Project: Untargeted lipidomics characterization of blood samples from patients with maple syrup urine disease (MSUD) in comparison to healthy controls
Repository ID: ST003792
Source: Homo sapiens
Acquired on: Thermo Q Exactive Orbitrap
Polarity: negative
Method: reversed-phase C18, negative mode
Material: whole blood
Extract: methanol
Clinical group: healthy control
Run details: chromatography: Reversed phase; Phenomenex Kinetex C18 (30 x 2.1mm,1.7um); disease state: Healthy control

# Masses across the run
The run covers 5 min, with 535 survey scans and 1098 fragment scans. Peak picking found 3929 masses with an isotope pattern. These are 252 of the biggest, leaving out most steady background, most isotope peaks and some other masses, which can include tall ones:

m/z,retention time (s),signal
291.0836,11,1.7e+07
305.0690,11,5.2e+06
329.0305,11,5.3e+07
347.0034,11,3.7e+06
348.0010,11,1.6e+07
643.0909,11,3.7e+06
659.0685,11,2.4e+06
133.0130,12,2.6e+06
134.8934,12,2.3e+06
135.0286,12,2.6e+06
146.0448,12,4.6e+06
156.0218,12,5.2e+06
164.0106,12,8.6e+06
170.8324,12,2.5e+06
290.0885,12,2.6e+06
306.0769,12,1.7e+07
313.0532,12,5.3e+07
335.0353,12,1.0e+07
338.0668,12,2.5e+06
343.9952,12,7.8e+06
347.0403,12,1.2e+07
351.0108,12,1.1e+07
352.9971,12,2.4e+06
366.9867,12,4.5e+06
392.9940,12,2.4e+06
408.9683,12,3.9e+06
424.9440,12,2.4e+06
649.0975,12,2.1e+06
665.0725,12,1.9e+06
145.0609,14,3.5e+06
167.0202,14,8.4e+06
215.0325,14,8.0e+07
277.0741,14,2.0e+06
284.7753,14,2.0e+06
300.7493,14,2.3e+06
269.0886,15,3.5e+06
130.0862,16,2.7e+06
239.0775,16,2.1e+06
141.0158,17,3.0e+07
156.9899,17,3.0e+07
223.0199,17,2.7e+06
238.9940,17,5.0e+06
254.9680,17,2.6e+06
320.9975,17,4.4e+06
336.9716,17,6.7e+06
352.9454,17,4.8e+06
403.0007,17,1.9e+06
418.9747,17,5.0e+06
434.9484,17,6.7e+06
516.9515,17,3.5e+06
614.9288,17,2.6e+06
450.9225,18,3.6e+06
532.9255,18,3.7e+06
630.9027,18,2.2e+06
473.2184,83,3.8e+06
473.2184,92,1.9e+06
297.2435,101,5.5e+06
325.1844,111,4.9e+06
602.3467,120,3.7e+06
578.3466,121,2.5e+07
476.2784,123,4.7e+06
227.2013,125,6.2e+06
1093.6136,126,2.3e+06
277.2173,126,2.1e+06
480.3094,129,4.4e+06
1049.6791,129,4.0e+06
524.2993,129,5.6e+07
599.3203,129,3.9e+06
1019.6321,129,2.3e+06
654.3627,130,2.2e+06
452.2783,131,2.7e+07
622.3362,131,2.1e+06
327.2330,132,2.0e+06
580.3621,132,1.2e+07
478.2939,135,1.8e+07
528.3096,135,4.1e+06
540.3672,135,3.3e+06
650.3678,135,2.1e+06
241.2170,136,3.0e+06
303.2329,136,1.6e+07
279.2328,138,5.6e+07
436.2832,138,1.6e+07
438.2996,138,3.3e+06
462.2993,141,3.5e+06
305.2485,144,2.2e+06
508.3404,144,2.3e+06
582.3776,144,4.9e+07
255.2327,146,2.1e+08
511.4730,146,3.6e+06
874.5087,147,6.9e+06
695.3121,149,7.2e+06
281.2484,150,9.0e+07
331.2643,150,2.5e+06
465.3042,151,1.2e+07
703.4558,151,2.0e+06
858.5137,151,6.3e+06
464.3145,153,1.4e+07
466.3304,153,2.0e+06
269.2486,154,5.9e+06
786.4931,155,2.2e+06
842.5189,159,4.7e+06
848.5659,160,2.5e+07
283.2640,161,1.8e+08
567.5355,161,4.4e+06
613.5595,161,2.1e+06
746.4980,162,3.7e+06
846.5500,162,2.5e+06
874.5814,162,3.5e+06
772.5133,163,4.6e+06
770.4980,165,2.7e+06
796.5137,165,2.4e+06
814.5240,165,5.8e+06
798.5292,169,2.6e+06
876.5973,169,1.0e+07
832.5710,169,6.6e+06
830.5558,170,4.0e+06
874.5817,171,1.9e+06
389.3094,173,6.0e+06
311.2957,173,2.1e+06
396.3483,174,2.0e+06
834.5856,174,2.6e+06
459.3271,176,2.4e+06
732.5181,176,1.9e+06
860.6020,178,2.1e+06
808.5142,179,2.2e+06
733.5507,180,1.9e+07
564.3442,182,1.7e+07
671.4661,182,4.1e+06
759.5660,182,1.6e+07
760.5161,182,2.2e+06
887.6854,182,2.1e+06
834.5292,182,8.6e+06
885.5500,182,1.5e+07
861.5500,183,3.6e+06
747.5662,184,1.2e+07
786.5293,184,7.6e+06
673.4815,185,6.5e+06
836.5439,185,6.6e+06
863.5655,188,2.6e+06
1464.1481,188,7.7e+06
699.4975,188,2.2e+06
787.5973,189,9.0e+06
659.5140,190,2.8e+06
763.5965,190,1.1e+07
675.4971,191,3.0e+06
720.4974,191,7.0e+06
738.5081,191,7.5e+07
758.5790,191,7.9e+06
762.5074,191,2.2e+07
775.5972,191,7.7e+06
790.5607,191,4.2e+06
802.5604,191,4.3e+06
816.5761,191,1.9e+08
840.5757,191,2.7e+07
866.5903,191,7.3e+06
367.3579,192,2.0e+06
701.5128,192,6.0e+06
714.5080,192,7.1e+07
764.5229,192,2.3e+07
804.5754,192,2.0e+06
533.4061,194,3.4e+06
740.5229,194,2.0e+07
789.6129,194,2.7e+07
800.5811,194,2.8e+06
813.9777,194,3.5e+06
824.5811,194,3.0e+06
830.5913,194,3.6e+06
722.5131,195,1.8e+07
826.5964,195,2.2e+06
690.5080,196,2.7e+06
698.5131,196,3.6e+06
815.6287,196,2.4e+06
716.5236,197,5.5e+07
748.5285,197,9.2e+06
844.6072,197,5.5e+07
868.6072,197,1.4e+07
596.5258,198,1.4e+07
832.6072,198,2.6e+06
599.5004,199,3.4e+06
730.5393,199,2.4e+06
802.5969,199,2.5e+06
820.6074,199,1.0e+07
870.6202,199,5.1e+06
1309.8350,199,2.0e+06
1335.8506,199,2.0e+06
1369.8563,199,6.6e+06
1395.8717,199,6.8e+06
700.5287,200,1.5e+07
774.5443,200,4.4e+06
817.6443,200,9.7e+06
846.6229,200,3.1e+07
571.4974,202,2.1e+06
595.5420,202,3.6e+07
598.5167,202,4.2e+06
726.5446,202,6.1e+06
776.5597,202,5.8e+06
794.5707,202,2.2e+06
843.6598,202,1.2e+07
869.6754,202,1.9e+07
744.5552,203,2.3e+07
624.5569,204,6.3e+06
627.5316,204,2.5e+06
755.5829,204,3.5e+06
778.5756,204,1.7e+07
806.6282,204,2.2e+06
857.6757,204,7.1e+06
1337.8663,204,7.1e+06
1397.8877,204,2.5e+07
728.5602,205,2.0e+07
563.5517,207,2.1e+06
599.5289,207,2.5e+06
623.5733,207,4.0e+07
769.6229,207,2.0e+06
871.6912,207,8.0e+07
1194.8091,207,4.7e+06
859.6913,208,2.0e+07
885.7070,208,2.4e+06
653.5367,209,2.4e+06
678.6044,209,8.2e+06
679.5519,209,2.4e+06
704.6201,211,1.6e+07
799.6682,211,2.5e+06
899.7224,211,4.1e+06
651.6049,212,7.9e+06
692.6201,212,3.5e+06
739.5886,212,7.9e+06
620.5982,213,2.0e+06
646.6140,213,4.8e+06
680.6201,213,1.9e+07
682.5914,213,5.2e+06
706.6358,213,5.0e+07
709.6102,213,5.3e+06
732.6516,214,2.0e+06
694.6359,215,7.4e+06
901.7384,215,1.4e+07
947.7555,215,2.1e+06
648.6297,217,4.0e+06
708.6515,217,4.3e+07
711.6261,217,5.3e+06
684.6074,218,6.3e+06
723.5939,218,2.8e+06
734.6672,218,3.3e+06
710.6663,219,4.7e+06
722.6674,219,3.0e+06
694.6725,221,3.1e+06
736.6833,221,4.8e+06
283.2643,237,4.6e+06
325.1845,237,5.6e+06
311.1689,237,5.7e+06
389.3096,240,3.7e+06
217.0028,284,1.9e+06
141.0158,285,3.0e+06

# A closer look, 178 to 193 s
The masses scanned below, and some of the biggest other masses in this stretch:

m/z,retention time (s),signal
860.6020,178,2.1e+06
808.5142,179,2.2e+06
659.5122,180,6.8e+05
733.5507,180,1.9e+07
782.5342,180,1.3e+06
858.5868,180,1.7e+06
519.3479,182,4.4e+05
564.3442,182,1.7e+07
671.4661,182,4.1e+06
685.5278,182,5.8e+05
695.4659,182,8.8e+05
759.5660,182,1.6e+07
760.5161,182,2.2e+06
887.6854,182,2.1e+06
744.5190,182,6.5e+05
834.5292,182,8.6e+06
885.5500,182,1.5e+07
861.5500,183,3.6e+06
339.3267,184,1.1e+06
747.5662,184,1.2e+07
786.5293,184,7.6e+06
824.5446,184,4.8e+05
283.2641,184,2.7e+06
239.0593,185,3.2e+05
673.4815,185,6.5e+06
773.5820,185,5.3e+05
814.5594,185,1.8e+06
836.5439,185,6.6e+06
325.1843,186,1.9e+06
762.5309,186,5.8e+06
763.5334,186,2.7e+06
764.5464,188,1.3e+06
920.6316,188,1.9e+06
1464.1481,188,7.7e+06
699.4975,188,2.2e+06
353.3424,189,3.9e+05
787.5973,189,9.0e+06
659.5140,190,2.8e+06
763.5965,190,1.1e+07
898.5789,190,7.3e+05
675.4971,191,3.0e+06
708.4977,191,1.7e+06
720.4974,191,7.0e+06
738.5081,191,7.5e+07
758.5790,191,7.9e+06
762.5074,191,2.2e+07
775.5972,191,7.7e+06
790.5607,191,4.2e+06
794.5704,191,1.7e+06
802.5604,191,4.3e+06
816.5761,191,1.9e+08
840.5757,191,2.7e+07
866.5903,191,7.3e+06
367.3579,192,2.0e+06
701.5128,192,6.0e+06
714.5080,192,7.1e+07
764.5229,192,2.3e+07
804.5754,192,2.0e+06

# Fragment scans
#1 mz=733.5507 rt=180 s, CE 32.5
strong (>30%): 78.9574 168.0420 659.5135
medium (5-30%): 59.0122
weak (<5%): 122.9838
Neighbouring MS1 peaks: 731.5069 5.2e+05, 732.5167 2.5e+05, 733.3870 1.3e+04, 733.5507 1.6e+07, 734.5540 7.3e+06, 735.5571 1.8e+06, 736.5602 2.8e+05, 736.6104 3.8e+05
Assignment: Composition C39H78N2O8P-; not identified further. (p = 0.99).
Fragment ions:
168.0420 C4H11NO4P-
659.5135 C36H72N2O6P- (loss of C3H6O2)

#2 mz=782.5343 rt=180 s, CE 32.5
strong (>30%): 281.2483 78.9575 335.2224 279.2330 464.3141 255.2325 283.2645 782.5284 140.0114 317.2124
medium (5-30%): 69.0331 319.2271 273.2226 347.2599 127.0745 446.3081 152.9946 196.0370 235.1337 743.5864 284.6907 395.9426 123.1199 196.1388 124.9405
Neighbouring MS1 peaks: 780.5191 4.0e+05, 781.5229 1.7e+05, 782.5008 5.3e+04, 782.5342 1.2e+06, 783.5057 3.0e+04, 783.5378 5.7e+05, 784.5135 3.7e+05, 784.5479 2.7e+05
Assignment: Ion formula probably C43H77NO9P-. (p = 0.89).
Fragment ions:
140.0114 C2H7NO4P-
196.0370 C5H11NO5P-
235.1337 C14H19O3-
255.2325 C16H31O2-
273.2226 C19H29O-
279.2330 C18H31O2-
281.2483 C18H33O2-
283.2645 C18H35O2-
317.2124 C20H29O3-
319.2271 C20H31O3-
335.2224 C20H31O4-
347.2599 C22H35O3-
464.3141 C23H47NO6P-
782.5284 precursor

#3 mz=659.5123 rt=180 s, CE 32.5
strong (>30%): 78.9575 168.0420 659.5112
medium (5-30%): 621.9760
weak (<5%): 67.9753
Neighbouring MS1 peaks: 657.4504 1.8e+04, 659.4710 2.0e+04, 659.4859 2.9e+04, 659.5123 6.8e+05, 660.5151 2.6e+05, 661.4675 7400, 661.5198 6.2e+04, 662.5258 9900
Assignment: Comes out with scan 1, whose fragments include this mass, so it may be a piece broken off in the ion source. Without that clue: Ion formula probably C36H72N2O6P-.

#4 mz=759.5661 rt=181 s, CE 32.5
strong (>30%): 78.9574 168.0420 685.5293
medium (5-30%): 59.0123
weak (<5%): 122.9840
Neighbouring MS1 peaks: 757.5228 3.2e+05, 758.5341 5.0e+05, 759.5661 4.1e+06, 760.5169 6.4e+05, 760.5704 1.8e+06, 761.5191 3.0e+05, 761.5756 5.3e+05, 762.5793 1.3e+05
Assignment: Composition C41H80N2O8P-; not identified further. (p = 1.00). Class: Sphingolipids.
Fragment ions:
168.0420 C4H11NO4P-
685.5293 C38H74N2O6P- (loss of C3H6O2)

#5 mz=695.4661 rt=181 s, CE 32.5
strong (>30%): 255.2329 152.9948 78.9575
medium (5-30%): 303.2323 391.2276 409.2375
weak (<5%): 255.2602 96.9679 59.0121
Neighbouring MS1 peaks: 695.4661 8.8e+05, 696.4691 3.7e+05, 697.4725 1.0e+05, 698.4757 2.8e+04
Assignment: A weak lead: PA 34:1, C37H71O8P, [M+Na-2H]-. Another ion of the same compound would help confirm this. (p = 0.54).
Fragment ions:
255.2329 C16H31O2-
303.2323 C20H31O2-

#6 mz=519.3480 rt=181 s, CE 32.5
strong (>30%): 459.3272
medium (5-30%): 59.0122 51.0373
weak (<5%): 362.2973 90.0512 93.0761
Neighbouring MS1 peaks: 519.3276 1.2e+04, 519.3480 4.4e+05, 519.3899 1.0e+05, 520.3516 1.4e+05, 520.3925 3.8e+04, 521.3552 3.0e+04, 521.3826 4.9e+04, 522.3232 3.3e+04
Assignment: Ion formula probably C34H47O4-. A better scan would help confirm this. (p = 0.82).
Fragment ions:
459.3272 C32H43O2- (loss of C2H4O2)

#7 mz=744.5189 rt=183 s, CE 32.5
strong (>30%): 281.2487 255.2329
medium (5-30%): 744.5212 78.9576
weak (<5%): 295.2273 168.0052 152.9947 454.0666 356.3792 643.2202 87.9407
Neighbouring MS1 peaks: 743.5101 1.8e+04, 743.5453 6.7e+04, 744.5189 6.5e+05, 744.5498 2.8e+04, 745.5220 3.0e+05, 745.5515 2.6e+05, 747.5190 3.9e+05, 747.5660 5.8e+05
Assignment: Ion formula probably C40H75NO9P-. (p = 0.61).
Chance of each structure for C40H76NO9P [M-H]-:
CCCCCCCCC=CCCCCCCCC(=O)OC(COC(=O)CCCCCCCCCCCCCCC)COP(=O)(O)OCC(N)C=O: 0.19
CCCCCCCCCCCC=CCCCCC(=O)OCC(COP(=O)(O)OCCNC(=O)CCCCCCCCCCCCC)OC(=O)CC: 0.04
none of these: 0.77
Fragment ions:
255.2329 C16H31O2-
281.2487 C18H33O2-
295.2273 C18H31O3-
744.5212 precursor

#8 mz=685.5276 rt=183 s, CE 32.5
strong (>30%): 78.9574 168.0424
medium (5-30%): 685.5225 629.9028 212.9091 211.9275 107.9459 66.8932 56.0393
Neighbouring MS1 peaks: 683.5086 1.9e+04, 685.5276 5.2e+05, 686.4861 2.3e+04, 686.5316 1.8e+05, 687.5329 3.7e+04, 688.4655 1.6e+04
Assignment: Comes out with scan 4, whose fragments include this mass, so it may be a piece formed before the scan. Going by this scan only: Likely inorganic or metal-containing ion. (p = 0.65)

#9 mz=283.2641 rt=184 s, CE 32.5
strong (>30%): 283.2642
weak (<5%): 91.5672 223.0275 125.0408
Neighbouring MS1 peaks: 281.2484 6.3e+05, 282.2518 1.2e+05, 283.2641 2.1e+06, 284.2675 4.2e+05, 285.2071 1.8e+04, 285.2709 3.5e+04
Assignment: Ion formula probably C18H35O2-. A better scan would help confirm this.

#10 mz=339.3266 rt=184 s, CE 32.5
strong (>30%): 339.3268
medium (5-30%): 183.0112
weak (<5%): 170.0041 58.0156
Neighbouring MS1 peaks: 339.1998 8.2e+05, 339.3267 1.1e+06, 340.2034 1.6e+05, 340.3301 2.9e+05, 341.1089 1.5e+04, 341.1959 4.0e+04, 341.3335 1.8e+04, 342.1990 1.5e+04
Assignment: Ion formula probably C22H43O2-. Possibly formed in the source.

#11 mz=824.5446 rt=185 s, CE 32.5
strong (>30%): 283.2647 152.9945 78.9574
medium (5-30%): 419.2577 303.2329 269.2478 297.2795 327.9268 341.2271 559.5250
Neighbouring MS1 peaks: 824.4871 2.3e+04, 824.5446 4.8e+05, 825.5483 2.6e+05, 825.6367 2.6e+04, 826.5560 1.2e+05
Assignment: Lipid PS 39:4 (C45H80NO10P, [M-H]-); chains and positions are not fixed. (p = 0.95).
Fragment ions:
269.2478 C17H33O2-
283.2647 C18H35O2-
297.2795 C19H37O2-
303.2329 C20H31O2-
341.2271 C26H29-
419.2577 C28H35O3-
559.5250 C41H67-

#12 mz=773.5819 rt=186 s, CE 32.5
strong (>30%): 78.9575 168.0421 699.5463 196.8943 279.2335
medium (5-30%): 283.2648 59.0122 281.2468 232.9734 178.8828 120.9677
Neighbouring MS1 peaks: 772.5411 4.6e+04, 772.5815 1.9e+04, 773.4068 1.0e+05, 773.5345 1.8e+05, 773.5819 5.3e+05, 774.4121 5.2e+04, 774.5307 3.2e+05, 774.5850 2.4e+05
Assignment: Ion formula probably C42H82N2O8P-.

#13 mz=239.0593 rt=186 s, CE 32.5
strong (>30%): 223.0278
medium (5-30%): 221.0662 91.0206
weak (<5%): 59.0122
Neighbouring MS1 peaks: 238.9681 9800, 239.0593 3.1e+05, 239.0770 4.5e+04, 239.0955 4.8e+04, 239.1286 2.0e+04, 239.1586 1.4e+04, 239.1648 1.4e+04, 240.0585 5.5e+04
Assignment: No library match. Ranked ion formulas (unconfirmed): C11H12ClN2O2- 0.19; C8H15O6S- 0.11.

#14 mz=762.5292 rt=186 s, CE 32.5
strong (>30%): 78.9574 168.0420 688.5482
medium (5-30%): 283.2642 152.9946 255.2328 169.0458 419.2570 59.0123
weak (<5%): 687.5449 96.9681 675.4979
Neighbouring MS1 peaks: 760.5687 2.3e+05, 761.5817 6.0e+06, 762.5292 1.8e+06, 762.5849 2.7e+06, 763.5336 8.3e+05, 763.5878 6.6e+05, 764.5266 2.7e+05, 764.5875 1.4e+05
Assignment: Composition C40H77NO10P-; not identified further. A better scan would help confirm this. The spectrum may be mixed.

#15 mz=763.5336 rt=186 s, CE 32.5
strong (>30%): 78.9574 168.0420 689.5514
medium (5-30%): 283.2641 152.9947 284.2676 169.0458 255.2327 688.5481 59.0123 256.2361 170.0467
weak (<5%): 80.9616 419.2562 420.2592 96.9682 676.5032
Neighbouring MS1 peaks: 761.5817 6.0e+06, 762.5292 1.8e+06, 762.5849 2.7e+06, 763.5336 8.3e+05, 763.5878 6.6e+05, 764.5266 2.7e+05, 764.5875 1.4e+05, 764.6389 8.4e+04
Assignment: Composition C40H77NO10P-; not identified further. The selected precursor is its M+1 isotope peak.

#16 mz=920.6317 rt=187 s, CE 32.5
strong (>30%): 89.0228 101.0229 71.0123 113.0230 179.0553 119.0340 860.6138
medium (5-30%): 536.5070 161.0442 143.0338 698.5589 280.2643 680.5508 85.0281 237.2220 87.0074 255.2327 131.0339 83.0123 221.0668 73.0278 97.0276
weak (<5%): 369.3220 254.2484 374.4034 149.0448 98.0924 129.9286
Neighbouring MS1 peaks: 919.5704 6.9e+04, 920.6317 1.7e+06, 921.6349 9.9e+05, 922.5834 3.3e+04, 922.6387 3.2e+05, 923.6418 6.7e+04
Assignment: C48H90NO15-; most likely C46H87NO13 as [M+CH3COO]-. No structure assigned.

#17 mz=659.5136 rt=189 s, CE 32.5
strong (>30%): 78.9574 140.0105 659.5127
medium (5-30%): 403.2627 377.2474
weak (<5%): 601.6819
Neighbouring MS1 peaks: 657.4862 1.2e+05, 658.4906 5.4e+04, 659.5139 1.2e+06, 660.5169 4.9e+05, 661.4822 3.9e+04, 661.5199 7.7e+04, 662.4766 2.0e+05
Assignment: Ion formula probably C36H72N2O6P-. A better scan would help confirm this.

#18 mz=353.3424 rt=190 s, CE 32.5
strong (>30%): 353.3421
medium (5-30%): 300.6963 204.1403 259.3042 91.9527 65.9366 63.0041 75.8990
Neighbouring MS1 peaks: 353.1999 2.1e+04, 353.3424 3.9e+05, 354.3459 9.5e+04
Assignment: Ion formula probably C23H45O2-.

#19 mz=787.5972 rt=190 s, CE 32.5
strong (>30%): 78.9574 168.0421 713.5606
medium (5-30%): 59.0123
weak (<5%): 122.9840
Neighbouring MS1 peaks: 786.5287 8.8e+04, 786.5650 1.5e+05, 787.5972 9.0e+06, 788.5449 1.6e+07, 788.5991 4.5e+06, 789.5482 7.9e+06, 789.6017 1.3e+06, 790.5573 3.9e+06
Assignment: Composition C43H84N2O8P-; not identified further. (p = 1.00). Class: Sphingolipids.
Fragment ions:
168.0421 C4H11NO4P-
713.5606 C40H78N2O6P- (loss of C3H6O2)

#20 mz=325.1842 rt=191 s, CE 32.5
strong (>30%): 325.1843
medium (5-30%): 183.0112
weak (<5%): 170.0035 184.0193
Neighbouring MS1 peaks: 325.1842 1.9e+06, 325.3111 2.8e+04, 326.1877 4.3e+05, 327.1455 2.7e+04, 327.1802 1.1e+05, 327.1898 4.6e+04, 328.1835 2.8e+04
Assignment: C18H29O3S-; most likely C18H30O3S as [M-H]-. No structure assigned. (p = 0.99).
Chance of each structure for C18H30O3S [M-H]-:
4-dodecan-6-ylbenzenesulfonic acid, CCCCCCC(CCCCC)c1ccc(S(=O)(=O)O)cc1: 0.24
4-dodecan-3-ylbenzenesulfonic acid, CCCCCCCCCC(CC)c1ccc(S(=O)(=O)O)cc1: 0.13
4-dodecan-5-ylbenzenesulfonic acid, CCCCCCCC(CCCC)c1ccc(S(=O)(=O)O)cc1: 0.11
Dodecylbenzenesulfonic acid, CCCCCCCCCCCCc1ccc(S(=O)(=O)O)cc1: 0.05
4-dodecan-4-ylbenzenesulfonic acid, CCCCCCCCC(CCC)c1ccc(S(=O)(=O)O)cc1: 0.04
none of these: 0.43
Fragment ions:
183.0112 C8H7O3S-
325.1843 precursor

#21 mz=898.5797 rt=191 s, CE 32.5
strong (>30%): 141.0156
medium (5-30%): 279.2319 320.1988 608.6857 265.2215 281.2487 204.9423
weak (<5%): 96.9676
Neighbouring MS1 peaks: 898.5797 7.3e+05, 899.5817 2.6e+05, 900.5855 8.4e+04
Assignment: Ion formula probably C46H86NNaO12P-. Another ion of the same compound would help confirm this.

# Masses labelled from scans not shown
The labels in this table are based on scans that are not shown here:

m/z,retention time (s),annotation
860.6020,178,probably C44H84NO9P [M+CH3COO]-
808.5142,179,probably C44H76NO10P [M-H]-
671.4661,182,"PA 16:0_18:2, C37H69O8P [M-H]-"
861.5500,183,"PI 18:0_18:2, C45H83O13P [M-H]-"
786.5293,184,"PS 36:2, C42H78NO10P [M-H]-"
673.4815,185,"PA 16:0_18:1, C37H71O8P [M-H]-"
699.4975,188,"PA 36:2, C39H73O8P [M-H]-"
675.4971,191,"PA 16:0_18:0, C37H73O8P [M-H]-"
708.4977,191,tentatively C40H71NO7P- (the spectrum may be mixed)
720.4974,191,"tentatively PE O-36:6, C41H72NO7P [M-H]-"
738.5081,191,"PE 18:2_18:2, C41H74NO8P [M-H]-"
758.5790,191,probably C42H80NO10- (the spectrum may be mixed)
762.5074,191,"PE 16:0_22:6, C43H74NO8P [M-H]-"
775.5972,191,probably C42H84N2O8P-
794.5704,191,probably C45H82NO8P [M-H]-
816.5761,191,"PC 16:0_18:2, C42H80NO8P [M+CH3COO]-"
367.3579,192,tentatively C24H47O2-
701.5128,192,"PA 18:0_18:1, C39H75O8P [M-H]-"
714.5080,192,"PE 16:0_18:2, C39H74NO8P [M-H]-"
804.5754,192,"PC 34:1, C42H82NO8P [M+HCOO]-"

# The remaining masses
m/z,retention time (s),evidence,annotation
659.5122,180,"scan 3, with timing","C36H72N2O6P-, probably an in-source fragment of the molecule that gives 733.5507 (C39H78N2O8P-)"
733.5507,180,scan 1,C39H78N2O8P-
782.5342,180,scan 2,tentatively C43H77NO9P-
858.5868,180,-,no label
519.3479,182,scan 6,tentatively C34H47O4-
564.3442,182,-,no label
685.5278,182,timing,probably an in-source fragment of the molecule that gives 759.5660 (C41H80N2O8P-)
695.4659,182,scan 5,"tentatively PA 34:1, C37H71O8P [M+Na-2H]-"
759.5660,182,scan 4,C41H80N2O8P-
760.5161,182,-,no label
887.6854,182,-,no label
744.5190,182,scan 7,tentatively C40H75NO9P-
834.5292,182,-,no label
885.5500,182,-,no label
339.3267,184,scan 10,tentatively C22H43O2-
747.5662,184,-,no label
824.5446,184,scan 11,"PS 39:4, C45H80NO10P [M-H]-"
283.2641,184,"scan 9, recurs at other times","tentatively C18H35O2- (perhaps background, or a peak's tail)"
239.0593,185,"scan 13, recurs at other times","no label (perhaps background, or a peak's tail)"
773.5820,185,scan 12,tentatively C42H82N2O8P-
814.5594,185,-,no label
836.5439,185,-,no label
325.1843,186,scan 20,probably C18H30O3S [M-H]-
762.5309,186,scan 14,probably C40H77NO10P- (the spectrum may be mixed)
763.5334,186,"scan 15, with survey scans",probably an isotope peak of 762.5309
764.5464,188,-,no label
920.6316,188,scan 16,probably C46H87NO13 [M+CH3COO]-
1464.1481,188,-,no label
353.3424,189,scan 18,tentatively C23H45O2-
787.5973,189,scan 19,C43H84N2O8P-
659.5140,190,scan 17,tentatively C36H72N2O6P-
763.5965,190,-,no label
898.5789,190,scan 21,tentatively C46H86NNaO12P-
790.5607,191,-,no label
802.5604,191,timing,probably [M+HCOO]- of the molecule that gives 816.5761 (PC 16:0_18:2)
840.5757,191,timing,probably [M-H+CH3COONa]- of the molecule that gives 804.5754 (PC 34:1)
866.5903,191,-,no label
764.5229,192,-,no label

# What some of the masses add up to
- At 191 s, 2 masses probably come from one molecule, PC 16:0_18:2 (C42H80NO8P): 816.5761 [M+CH3COO]- and 802.5604 [M+HCOO]-.
- At 192 s, 2 masses probably come from one molecule, PC 34:1 (C42H82NO8P): 804.5754 [M+HCOO]- and 840.5757 [M-H+CH3COONa]-.